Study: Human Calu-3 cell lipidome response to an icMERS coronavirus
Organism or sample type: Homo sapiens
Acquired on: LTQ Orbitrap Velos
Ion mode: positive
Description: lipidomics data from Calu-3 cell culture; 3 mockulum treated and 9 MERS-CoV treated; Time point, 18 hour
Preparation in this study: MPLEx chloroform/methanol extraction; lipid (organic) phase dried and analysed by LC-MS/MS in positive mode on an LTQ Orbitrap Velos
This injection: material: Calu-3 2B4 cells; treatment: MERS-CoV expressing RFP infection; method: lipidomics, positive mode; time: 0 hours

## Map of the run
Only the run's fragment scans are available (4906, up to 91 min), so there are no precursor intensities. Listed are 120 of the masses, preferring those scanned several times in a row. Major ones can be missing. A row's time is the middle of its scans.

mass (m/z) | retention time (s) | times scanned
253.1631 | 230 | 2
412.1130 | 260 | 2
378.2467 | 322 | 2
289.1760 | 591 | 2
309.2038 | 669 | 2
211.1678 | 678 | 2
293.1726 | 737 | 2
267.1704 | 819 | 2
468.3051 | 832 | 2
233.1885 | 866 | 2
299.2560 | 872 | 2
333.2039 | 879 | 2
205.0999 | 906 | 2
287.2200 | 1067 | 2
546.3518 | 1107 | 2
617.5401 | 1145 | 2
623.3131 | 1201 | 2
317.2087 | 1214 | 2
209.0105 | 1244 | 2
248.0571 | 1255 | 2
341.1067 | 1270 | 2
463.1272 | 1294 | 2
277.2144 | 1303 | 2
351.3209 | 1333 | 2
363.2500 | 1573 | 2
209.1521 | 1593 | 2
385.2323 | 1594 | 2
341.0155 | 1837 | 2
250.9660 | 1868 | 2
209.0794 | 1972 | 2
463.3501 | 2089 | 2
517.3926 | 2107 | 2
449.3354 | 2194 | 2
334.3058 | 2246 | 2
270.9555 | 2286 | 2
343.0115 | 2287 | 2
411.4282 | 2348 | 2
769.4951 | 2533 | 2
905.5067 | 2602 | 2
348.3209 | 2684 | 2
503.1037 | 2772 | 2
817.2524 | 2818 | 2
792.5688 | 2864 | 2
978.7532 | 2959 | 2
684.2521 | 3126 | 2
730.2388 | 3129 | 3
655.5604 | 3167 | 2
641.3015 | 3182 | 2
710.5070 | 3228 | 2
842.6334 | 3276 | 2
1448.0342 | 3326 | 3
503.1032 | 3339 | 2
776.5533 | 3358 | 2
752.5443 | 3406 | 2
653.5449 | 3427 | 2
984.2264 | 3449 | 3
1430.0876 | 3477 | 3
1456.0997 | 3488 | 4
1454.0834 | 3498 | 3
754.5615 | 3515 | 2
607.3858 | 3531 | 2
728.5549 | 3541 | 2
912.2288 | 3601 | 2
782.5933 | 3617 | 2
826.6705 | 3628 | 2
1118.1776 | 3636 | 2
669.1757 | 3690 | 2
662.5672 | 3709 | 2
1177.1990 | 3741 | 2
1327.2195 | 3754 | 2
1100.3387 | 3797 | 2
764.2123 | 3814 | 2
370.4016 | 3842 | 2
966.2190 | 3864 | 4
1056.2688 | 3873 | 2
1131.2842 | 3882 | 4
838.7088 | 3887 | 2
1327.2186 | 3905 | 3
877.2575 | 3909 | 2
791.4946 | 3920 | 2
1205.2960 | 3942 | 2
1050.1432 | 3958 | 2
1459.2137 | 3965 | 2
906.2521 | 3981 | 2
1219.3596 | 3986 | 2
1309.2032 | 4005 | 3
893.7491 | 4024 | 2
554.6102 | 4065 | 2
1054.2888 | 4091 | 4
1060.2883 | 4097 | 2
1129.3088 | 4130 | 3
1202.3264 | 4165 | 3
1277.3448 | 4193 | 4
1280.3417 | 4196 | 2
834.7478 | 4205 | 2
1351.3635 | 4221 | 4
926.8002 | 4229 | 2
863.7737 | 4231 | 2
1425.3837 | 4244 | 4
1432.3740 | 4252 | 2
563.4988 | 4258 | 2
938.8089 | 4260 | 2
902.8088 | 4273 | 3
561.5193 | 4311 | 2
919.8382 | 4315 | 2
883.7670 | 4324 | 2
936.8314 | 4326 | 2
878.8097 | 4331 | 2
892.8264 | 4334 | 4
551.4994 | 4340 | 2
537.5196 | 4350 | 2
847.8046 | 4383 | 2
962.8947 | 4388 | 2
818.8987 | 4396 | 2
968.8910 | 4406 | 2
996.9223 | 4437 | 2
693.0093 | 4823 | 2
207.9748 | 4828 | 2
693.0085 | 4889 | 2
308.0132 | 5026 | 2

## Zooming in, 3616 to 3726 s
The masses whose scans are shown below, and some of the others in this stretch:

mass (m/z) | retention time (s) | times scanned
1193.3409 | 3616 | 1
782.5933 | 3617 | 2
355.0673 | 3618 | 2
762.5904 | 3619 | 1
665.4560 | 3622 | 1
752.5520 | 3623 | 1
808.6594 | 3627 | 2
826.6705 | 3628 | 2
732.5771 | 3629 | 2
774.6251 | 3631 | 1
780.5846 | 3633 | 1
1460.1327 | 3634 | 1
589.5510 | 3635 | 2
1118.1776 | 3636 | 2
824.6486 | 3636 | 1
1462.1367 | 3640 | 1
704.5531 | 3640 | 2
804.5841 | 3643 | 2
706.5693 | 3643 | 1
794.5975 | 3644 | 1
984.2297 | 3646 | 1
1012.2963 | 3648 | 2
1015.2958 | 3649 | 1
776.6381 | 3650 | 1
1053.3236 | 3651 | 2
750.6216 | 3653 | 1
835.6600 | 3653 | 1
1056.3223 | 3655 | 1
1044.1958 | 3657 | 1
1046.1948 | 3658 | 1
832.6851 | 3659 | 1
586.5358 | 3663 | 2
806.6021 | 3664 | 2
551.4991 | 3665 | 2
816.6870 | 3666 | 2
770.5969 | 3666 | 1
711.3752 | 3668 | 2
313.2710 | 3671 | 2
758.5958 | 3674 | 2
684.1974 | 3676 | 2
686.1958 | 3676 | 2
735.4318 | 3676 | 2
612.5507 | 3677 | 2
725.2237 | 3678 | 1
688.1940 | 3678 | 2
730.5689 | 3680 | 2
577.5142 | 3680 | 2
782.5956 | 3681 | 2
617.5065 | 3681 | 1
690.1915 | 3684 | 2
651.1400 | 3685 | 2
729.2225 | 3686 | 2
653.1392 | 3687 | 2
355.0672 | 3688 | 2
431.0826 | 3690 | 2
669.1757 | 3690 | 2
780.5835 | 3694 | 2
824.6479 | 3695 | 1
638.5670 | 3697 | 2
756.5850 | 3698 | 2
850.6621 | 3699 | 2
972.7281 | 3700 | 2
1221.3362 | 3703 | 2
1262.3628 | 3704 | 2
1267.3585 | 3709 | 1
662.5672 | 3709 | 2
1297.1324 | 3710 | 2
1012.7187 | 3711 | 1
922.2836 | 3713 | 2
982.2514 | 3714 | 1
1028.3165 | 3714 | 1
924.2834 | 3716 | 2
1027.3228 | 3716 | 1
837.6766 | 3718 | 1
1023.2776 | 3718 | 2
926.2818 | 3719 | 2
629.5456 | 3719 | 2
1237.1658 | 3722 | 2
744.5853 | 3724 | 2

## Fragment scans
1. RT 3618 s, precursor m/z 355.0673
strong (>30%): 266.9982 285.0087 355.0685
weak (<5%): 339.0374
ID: Reads as siloxane background ion. Estimated probability 0.95.

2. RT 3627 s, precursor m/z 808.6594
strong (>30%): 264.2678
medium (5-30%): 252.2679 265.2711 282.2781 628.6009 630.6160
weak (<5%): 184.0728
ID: Level 3: HexCer 18:1;O2/24:2 | C48H89NO8 | [M+H]+. Double-bond positions are not determined.
Annotated peaks: 630.6160 C42H80NO2+ (loss of C6H10O6); 628.6009 C42H78NO2+ (loss of C6H12O6); 282.2781 C18H36NO+; 264.2678 C18H34N+; 252.2679 C17H34N+

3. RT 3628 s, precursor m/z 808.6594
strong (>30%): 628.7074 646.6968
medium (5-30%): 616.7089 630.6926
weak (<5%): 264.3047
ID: Ion formula C48H90NO8+; adduct and structure open. A better scan would help confirm this. Much of the strong signal is not assigned to this ion.

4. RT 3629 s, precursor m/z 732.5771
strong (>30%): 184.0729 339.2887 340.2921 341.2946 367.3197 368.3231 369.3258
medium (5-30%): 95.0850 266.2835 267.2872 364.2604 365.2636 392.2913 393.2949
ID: Small ions: 95.0850 C7H11+. No formula scored well. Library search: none.

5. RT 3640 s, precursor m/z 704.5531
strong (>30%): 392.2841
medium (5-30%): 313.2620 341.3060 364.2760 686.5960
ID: Ion formula C39H79NO7P+; adduct and structure open. A better scan would help confirm this. Much of the strong signal is not assigned to this ion.

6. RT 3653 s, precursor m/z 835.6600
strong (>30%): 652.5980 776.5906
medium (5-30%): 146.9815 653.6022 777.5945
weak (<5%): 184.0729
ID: C47H93N2NaO6P+; most likely C47H93N2O6P as [M+Na]+. No structure assigned. Estimated probability 0.96. Class: Sphingolipids.
Annotated peaks: 776.5906 C44H84NNaO6P+ (loss of C3H9N); 146.9815 C2H5NaO4P+

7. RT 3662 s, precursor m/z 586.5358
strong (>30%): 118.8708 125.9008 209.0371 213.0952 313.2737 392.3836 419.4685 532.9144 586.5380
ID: Tentative composition C35H72NO5+.

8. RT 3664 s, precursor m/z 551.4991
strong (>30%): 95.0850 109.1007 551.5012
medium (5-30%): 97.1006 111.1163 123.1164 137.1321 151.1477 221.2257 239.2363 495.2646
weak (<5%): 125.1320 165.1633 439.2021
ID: Ion formula C35H67O4+; adduct and structure open. Estimated probability 1.00. Class: Glycerolipids.
Annotated peaks: 551.5012 C35H67O4+ (precursor); 239.2363 C16H31O+; 221.2257 C16H29+; 165.1633 C12H21+; 151.1477 C11H19+; 137.1321 C10H17+; 125.1320 C9H17+; 123.1164 C9H15+; 111.1163 C8H15+; 109.1007 C8H13+; 97.1006 C7H13+; 95.0850 C7H11+

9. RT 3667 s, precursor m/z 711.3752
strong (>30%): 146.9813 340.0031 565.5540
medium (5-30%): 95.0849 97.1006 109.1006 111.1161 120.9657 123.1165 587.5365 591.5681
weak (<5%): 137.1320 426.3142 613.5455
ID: Small ions: 123.1165 C9H15+, 111.1161 C8H15+, 109.1006 C8H13+, 97.1006 C7H13+, 95.0849 C7H11+. No formula scored well. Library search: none.

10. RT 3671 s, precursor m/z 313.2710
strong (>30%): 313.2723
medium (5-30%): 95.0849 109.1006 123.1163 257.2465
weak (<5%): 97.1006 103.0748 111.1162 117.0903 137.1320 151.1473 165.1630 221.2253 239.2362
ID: Ion formula C19H37O3+; adduct and structure open. Estimated probability 1.00.
Annotated peaks: 313.2723 C19H37O3+ (precursor); 257.2465 C16H33O2+ (loss of C3H4O); 239.2362 C16H31O+ (loss of C3H6O2); 221.2253 C16H29+ (loss of C3H8O3); 165.1630 C12H21+ (loss of C7H16O3); 151.1473 C11H19+ (loss of C8H18O3); 137.1320 C10H17+ (loss of C9H20O3); 123.1163 C9H15+ (loss of C10H22O3); 117.0903 C6H13O2+ (loss of C13H24O); 111.1162 C8H15+; 109.1006 C8H13+; 103.0748 C5H11O2+; 97.1006 C7H13+; 95.0849 C7H11+

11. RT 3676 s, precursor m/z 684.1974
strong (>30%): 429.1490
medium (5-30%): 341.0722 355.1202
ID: Reads as siloxane background ion. A better scan would help confirm this. Estimated probability 0.93.

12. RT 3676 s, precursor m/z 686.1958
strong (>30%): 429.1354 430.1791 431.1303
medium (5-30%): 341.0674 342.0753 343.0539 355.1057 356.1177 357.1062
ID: Reads as siloxane background ion. A better scan would help confirm this. Estimated probability 0.93.

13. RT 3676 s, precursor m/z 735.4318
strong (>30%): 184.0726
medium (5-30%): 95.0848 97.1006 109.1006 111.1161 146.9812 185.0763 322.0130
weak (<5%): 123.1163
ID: Small ions: 111.1161 C8H15+, 109.1006 C8H13+, 97.1006 C7H13+, 95.0848 C7H11+. No formula scored well. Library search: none.

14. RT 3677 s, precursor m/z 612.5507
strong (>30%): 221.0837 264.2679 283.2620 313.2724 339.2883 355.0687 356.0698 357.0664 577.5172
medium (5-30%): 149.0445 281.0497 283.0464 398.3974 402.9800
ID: Formula only (level 4): ion C37H74NO5+; adduct uncertain.
Annotated peaks: 577.5172 C37H69O4+ (loss of H2O + NH3); 398.3974 C25H52NO2+; 339.2883 C21H39O3+; 313.2724 C19H37O3+; 283.2620 C18H35O2+; 264.2679 C18H34N+; 149.0445 C5H9O5+

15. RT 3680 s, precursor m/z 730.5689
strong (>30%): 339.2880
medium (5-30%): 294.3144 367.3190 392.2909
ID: Ion formula C41H81NO7P+; adduct and structure open. Estimated probability 0.99. Class: Glycerophospholipids.
Annotated peaks: 392.2909 C20H43NO4P+; 367.3190 C23H43O3+; 339.2880 C21H39O3+; 294.3144 C20H40N+

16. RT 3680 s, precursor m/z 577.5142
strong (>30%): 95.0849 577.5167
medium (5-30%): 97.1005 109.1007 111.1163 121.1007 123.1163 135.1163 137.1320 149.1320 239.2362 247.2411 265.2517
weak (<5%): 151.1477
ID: Ion formula C37H69O4+; adduct and structure open. Estimated probability 1.00. Class: Glycerolipids.
Annotated peaks: 577.5167 C37H69O4+ (precursor); 265.2517 C18H33O+; 247.2411 C18H31+; 239.2362 C16H31O+; 151.1477 C11H19+; 149.1320 C11H17+; 137.1320 C10H17+; 135.1163 C10H15+; 123.1163 C9H15+; 121.1007 C9H13+; 111.1163 C8H15+; 109.1007 C8H13+; 97.1005 C7H13+; 95.0849 C7H11+

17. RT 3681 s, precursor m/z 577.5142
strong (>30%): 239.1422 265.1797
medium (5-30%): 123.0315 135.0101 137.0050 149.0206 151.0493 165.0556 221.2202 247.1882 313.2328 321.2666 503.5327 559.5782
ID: Ion formula C37H69O4+; adduct and structure open. A better scan would help confirm this.

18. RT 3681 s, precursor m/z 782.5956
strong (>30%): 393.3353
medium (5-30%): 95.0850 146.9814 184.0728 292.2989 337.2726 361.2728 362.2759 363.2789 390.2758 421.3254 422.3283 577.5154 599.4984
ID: Small ions: 95.0850 C7H11+. No formula scored well. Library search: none.

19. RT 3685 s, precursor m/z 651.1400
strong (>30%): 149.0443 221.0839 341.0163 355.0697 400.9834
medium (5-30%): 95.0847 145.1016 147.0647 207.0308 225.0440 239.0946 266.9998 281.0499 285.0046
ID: Small ions: 147.0647 C6H11O4+, 95.0847 C7H11+. No formula scored well. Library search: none.

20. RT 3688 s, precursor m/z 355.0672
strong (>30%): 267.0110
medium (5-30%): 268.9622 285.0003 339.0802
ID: Reads as siloxane background ion. A better scan would help confirm this. Estimated probability 0.93.

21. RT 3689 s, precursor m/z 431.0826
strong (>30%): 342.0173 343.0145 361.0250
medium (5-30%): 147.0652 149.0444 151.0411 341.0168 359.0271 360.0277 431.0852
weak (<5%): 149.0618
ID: Reads as metal adduct ion. Estimated probability 0.54.

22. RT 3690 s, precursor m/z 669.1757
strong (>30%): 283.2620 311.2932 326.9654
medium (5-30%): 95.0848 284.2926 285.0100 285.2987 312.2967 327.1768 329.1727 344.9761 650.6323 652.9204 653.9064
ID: Small ions: 95.0848 C7H11+. No formula scored well. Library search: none.

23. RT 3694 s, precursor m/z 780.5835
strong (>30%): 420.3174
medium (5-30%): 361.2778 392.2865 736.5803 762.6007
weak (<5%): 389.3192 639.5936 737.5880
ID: Ion formula C45H83NO7P+; adduct and structure open. A better scan would help confirm this.

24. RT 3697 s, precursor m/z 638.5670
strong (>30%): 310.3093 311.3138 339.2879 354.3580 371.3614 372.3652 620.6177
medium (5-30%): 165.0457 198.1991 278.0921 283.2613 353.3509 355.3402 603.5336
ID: Tentative composition C39H76NO5+.

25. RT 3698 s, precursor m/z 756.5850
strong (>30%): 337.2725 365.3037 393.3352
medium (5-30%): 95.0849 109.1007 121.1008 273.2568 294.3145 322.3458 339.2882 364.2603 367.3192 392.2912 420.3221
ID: Ion formula C43H83NO7P+; adduct and structure open. Estimated probability 1.00. Class: Glycerophospholipids.
Annotated peaks: 420.3221 C22H47NO4P+; 393.3352 C25H45O3+; 392.2912 C20H43NO4P+; 367.3192 C23H43O3+; 365.3037 C23H41O3+; 364.2603 C18H39NO4P+; 339.2882 C21H39O3+; 337.2725 C21H37O3+; 322.3458 C22H44N+; 294.3145 C20H40N+; 273.2568 C20H33+; 121.1008 C9H13+; 109.1007 C8H13+; 95.0849 C7H11+

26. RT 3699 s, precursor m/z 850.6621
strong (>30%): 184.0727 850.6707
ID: C50H93NO7P+; most likely C50H92NO7P as [M+H]+. No structure assigned. Estimated probability 0.79.
Annotated peaks: 850.6707 C50H93NO7P+ (precursor); 184.0727 C5H15NO4P+

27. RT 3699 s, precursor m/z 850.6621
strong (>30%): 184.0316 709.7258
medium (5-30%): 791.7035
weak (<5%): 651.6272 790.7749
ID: Tentative composition C50H93NO7P+. A better scan would help confirm this.

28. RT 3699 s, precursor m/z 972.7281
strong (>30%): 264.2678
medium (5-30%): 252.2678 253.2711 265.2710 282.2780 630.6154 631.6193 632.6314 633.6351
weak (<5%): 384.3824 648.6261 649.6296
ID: C54H102NO13+; most likely C54H101NO13 as [M+H]+. No structure assigned. Estimated probability 0.96.
Annotated peaks: 648.6261 C42H82NO3+; 632.6314 C42H82NO2+; 630.6154 C42H80NO2+; 384.3824 C24H50NO2+; 282.2780 C18H36NO+; 264.2678 C18H34N+; 252.2678 C17H34N+

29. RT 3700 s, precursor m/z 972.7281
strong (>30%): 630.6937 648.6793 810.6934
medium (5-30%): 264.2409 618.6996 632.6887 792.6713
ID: Ion formula C54H102NO13+; adduct and structure open. A better scan would help confirm this.

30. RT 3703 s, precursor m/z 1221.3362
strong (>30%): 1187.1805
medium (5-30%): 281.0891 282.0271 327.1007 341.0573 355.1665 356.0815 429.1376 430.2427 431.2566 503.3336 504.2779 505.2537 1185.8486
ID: Tentative composition C62H61O26+.

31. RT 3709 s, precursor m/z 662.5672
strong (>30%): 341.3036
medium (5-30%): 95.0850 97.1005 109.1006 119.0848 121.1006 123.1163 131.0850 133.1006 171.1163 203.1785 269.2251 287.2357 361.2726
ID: Lipid DG 18:0_20:4 (C41H72O5, [M+NH4]+), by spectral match. Chain lengths come from the fragments; sn-positions and double-bond positions are open.
Annotated peaks: 361.2726 C23H37O3+; 341.3036 C21H41O3+; 287.2357 C20H31O+; 269.2251 C20H29+; 203.1785 C15H23+; 171.1163 C13H15+; 133.1006 C10H13+; 131.0850 C10H11+; 123.1163 C9H15+; 121.1006 C9H13+; 119.0848 C9H11+; 109.1006 C8H13+; 97.1005 C7H13+; 95.0850 C7H11+

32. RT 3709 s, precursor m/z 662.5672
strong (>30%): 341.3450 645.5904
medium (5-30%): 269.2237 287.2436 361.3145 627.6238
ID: Tentative composition C41H76NO5+. A better scan would help confirm this. Much of the strong signal is not assigned to this ion.

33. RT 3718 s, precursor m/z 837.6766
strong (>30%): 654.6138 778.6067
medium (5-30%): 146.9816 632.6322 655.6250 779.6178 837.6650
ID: C47H95N2NaO6P+; most likely C47H95N2O6P as [M+Na]+. No structure assigned. Estimated probability 0.99. Class: Sphingolipids.
Annotated peaks: 778.6067 C44H86NNaO6P+ (loss of C3H9N); 632.6322 C42H82NO2+; 146.9816 C2H5NaO4P+

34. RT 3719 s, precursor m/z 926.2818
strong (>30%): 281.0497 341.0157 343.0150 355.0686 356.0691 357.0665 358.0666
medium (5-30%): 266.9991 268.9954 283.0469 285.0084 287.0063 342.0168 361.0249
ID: No formula scored well. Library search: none.

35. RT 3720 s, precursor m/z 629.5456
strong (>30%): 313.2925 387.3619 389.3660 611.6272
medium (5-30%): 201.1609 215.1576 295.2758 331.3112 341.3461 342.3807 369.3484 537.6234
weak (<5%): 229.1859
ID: Ion formula C41H73O4+; adduct and structure open. A better scan would help confirm this.

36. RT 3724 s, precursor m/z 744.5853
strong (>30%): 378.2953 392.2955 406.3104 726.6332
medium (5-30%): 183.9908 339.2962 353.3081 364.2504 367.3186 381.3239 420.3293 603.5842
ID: Tentative composition C42H83NO7P+.

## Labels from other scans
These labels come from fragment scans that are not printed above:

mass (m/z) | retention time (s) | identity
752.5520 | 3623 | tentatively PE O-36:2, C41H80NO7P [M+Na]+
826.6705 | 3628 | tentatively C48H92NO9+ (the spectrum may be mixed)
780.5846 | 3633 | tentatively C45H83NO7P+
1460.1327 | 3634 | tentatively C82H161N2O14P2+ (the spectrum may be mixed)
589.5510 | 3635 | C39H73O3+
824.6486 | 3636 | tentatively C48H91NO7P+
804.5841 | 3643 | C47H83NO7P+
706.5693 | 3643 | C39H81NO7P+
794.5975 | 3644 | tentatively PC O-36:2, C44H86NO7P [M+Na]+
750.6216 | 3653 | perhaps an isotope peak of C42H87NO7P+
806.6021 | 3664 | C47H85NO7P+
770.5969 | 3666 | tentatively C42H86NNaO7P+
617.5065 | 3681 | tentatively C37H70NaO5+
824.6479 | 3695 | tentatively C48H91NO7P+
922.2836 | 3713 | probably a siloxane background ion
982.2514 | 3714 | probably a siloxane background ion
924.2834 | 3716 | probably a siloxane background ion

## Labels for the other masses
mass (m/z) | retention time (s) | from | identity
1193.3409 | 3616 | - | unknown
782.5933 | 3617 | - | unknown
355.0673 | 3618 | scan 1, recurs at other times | probably a siloxane background ion (perhaps background, or a peak's tail)
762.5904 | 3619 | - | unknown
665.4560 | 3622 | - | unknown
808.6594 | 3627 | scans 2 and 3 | HexCer 18:1;O2/24:2, C48H89NO8 [M+H]+
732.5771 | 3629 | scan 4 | unknown
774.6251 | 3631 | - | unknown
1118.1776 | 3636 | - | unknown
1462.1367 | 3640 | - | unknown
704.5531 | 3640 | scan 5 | probably C39H79NO7P+ (the spectrum may be mixed)
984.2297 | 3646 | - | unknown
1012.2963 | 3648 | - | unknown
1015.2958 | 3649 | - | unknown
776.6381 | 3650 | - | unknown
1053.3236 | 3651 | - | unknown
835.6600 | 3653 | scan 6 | probably C47H93N2O6P [M+Na]+
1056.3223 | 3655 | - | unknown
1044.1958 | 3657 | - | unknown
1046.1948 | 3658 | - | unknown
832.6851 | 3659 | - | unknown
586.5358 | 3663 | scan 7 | tentatively C35H72NO5+
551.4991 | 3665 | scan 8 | C35H67O4+
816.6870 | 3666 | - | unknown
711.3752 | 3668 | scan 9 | unknown
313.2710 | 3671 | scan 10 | C19H37O3+
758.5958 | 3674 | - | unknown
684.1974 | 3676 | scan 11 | probably a siloxane background ion
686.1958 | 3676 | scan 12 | probably a siloxane background ion
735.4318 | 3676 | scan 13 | unknown
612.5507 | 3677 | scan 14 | C37H74NO5+
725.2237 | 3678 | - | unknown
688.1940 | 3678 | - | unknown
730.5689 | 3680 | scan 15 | C41H81NO7P+
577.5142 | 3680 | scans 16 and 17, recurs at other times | C37H69O4+ (perhaps background, or a peak's tail)
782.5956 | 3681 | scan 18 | unknown
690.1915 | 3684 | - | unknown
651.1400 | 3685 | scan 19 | unknown
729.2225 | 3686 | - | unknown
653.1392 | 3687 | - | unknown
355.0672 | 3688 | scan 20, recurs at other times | probably a siloxane background ion (perhaps background, or a peak's tail)
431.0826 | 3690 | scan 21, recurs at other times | probably a metal adduct ion (perhaps background, or a peak's tail)
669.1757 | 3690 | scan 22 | unknown
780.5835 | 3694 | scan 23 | probably C45H83NO7P+
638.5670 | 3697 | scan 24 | tentatively C39H76NO5+
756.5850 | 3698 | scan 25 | C43H83NO7P+
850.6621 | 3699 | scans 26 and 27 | probably C50H92NO7P [M+H]+
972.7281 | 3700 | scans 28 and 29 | probably C54H101NO13 [M+H]+
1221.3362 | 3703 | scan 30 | tentatively C62H61O26+
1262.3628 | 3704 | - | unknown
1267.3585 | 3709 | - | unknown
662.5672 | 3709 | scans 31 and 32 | putatively DG 18:0_20:4, C41H72O5 [M+NH4]+
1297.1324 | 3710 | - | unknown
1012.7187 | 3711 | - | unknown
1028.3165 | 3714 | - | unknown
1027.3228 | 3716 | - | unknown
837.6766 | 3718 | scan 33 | probably C47H95N2O6P [M+Na]+
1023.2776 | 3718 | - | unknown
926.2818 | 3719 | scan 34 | unknown
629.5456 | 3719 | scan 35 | probably C41H73O4+
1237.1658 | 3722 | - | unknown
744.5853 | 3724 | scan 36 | tentatively C42H83NO7P+